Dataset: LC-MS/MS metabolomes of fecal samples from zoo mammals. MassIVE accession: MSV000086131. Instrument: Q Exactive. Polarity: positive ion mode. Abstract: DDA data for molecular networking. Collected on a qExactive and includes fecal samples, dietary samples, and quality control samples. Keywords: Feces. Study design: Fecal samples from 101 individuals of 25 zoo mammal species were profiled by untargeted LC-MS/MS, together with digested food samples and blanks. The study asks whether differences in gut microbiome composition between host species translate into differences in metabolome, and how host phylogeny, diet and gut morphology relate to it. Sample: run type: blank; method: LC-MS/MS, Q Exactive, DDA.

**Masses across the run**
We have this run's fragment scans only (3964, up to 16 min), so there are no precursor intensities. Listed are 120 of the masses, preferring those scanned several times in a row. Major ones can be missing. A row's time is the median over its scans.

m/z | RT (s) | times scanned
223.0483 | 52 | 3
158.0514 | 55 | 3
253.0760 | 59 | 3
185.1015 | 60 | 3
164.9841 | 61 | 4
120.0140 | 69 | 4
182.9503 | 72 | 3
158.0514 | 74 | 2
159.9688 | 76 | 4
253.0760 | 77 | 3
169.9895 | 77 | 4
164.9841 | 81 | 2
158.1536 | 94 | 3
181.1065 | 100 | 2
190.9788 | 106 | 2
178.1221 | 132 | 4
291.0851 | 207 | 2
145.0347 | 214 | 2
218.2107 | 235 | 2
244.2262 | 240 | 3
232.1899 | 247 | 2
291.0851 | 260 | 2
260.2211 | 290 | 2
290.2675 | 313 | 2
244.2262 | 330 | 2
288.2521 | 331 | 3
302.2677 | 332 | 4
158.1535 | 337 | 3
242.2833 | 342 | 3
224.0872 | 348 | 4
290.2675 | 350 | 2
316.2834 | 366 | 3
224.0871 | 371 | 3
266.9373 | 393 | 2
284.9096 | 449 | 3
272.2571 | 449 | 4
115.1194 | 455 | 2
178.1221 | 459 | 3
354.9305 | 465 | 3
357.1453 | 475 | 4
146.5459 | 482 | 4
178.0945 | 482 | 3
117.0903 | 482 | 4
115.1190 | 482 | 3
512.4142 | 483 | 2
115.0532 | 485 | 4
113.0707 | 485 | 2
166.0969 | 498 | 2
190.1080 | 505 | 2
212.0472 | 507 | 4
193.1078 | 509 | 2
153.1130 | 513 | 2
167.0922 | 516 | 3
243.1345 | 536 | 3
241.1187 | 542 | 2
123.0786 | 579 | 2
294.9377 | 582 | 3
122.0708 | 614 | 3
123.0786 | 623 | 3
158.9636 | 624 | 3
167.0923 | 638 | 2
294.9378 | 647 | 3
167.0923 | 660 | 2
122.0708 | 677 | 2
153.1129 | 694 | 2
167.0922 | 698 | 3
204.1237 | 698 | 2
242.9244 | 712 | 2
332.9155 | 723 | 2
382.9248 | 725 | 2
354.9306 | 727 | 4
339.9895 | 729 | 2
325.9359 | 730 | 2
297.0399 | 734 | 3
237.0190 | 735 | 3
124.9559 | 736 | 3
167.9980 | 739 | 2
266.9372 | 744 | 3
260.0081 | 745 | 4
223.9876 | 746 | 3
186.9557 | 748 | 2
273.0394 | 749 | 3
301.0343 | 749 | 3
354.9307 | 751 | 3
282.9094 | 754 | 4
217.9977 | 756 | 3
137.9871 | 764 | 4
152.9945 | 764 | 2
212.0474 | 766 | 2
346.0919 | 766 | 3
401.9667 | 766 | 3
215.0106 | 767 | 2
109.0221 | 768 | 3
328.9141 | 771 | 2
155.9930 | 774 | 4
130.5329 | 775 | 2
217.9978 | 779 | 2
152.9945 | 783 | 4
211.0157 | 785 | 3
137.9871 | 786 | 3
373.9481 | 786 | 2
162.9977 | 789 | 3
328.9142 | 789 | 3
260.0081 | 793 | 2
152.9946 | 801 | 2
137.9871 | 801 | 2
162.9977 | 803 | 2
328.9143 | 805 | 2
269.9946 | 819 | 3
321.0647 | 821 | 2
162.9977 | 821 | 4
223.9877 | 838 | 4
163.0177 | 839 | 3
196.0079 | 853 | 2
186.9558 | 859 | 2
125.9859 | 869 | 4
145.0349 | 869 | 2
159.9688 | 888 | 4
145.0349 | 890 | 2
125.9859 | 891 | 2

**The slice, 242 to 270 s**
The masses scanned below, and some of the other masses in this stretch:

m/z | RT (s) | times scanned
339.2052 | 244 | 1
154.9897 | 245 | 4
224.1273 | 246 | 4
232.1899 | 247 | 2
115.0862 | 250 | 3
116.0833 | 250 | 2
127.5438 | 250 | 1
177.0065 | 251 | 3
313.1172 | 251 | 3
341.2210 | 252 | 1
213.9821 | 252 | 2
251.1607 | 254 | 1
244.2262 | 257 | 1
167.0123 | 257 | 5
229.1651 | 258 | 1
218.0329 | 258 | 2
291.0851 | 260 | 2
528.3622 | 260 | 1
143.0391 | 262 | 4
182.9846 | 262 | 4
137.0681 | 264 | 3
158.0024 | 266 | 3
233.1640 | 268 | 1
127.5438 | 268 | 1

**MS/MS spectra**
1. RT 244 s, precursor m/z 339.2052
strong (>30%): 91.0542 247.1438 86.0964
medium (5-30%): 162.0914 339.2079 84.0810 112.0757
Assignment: Ion formula C21H27N2O2+; adduct and structure open.
Peak assignments: 84.0810 C5H10N+ | 86.0964 C5H12N+ | 91.0542 C7H7+ | 112.0757 C6H10NO+ | 162.0914 C10H12NO+ loss of C11H15NO | 247.1438 C14H19N2O2+ loss of C7H8 | 339.2079 precursor

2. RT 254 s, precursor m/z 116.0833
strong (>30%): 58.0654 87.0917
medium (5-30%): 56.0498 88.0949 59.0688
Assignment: Fragments with one fitting formula: 58.0654 C3H8N+, 56.0498 C3H6N+.

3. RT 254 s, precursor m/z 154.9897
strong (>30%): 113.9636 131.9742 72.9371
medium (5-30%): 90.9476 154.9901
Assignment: Likely inorganic or metal-containing ion.

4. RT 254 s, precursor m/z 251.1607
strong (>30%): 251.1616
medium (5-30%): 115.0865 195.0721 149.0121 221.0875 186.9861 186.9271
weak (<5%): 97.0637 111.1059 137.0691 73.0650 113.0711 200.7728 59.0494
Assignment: Fragments with one fitting formula: 115.0865 C5H11N2O+, 73.0650 C4H9O+, 59.0494 C3H7O+.

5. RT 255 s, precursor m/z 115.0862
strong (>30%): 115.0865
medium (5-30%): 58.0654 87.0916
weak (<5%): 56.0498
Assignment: Tentatively 1,3-Dimethyl-2-imidazolidinone, CN1CCN(C)C1=O (C5H10N2O, [M+H]+).
Peak assignments: 56.0498 C3H6N+ loss of C2H5NO | 58.0654 C3H8N+ loss of C2H3NO | 87.0916 C4H11N2+ loss of CO | 115.0865 precursor
Possible structures for C5H10N2O [M+H]+ (probability): 1,3-Dimethyl-2-imidazolidinone, CN1CCN(C)C1=O (68%) | 1-methylpiperazin-2-one, CN1CCNCC1=O (7%) | something else (25%)

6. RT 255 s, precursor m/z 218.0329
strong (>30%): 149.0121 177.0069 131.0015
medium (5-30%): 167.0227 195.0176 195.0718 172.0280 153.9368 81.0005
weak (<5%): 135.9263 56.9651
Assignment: Likely metal adduct ion.

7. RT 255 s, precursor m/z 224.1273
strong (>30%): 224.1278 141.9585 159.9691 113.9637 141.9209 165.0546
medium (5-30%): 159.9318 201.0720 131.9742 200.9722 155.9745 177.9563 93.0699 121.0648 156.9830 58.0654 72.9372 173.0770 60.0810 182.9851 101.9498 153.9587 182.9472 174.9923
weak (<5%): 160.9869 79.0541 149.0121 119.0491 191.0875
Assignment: Ion formula C12H18NO3+; adduct and structure open. This scan alone may not settle the call. Much of the strong signal is not assigned to this ion.

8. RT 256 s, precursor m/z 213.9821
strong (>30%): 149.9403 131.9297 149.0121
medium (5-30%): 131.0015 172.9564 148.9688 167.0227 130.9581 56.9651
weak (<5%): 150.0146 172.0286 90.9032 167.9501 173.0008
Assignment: Likely inorganic or metal-containing ion.

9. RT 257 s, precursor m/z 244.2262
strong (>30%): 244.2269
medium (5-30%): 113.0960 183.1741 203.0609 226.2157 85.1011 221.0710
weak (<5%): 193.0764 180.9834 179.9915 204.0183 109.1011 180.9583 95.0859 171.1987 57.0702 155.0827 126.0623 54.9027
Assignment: Likely formula C14H29NO2 ([M+H]+, ion C14H30NO2+).
Peak assignments: 57.0702 C4H9+ loss of C10H21NO2 | 85.1011 C6H13+ loss of C8H17NO2 | 95.0859 C7H11+ | 109.1011 C8H13+ | 113.0960 C7H13O+ loss of C7H17NO | 183.1741 C12H23O+ loss of C2H7NO | 226.2157 C14H28NO+ loss of H2O | 244.2269 precursor

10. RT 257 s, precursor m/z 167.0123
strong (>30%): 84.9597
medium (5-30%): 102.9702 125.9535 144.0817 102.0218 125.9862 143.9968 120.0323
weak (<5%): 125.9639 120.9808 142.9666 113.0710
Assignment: Reads as calcium adduct ion (CaC5H7N2O2+).

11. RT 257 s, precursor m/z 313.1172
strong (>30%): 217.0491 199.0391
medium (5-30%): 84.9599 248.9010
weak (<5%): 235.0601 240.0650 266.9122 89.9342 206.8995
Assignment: Best ion formula, uncertain: C17H17N2O4+. May be an in-source fragment.
Peak assignments: 199.0391 C12H7O3+ loss of C5H10N2O | 217.0491 C12H9O4+ loss of C5H8N2 | 240.0650 C14H10NO3+ loss of C3H7NO

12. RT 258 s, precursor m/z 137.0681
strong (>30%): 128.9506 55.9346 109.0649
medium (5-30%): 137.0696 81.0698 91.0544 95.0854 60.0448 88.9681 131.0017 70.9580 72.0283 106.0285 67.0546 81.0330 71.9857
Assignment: Fragments with one fitting formula: 67.0546 C5H7+, 60.0448 C2H6NO+.

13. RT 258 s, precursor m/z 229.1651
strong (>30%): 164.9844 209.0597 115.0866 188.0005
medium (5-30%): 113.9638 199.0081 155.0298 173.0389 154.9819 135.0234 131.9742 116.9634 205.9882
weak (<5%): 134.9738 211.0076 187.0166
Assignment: Ion formula C10H21N4O2+; adduct and structure open. This scan alone may not settle the call. Much of the strong signal is not assigned to this ion.

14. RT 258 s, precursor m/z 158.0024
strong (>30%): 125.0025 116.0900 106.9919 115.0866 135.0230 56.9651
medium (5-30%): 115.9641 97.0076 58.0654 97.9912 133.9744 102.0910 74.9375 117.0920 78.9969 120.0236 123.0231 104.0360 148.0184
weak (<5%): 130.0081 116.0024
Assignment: Reads as calcium adduct ion (CaC6H4N3+).

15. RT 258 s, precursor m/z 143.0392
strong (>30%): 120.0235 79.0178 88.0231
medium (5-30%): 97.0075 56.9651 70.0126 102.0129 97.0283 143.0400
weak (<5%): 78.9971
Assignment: Unassigned.

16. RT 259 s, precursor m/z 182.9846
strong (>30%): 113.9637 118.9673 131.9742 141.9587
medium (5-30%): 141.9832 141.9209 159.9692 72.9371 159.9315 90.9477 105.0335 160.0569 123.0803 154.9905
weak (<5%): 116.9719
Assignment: Likely inorganic or metal-containing ion.

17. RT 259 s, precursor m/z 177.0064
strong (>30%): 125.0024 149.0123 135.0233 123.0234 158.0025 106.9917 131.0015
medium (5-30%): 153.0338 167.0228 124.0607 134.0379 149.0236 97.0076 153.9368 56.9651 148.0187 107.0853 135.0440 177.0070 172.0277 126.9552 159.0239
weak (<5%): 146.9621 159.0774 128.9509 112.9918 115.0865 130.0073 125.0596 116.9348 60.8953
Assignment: Reads as calcium adduct ion (CaC5H8NO2Na+).

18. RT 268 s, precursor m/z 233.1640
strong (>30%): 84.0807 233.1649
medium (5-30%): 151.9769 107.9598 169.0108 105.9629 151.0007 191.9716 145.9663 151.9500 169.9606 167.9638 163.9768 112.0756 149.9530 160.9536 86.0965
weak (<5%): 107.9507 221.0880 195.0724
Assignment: Likely formula C14H20N2O ([M+H]+, ion C14H21N2O+).
Peak assignments: 84.0807 C5H10N+ loss of C9H11NO | 86.0965 C5H12N+ loss of C9H9NO | 112.0756 C6H10NO+ loss of C8H11N | 233.1649 precursor
Possible structures for C14H20N2O [M+H]+ (probability): Cc1cccc(C)c1NC(=O)CN(C)C1CC1 (in silico) (10%) | something else (90%)

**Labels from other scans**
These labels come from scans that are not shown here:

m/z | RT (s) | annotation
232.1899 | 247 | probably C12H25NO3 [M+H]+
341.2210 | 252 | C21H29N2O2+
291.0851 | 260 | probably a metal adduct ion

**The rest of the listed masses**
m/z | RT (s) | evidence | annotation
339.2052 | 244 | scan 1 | C21H27N2O2+
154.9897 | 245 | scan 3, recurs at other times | probably an inorganic or metal-containing ion (perhaps background, or a peak's tail)
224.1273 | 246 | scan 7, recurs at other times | probably C12H18NO3+ (the spectrum may be mixed) (perhaps background, or a peak's tail)
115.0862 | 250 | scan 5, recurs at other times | tentatively 1,3-Dimethyl-2-imidazolidinone, C5H10N2O [M+H]+ (perhaps background, or a peak's tail)
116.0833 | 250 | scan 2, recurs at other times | no label (perhaps background, or a peak's tail)
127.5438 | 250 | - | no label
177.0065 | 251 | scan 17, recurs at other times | probably a calcium adduct ion (perhaps background, or a peak's tail)
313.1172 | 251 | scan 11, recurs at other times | tentatively C17H17N2O4+ (perhaps background, or a peak's tail)
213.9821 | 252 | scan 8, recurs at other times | probably an inorganic or metal-containing ion (perhaps background, or a peak's tail)
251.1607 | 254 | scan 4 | no label
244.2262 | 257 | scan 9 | probably C14H29NO2 [M+H]+
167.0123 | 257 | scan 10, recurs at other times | probably a calcium adduct ion (perhaps background, or a peak's tail)
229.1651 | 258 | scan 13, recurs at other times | probably C10H21N4O2+ (the spectrum may be mixed) (perhaps background, or a peak's tail)
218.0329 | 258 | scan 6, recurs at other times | probably a metal adduct ion (perhaps background, or a peak's tail)
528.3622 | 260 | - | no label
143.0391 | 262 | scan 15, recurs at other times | no label (perhaps background, or a peak's tail)
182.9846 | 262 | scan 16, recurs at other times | probably an inorganic or metal-containing ion (perhaps background, or a peak's tail)
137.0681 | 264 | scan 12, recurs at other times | no label (perhaps background, or a peak's tail)
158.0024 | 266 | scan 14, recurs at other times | probably a calcium adduct ion (perhaps background, or a peak's tail)
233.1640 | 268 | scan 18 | probably C14H20N2O [M+H]+
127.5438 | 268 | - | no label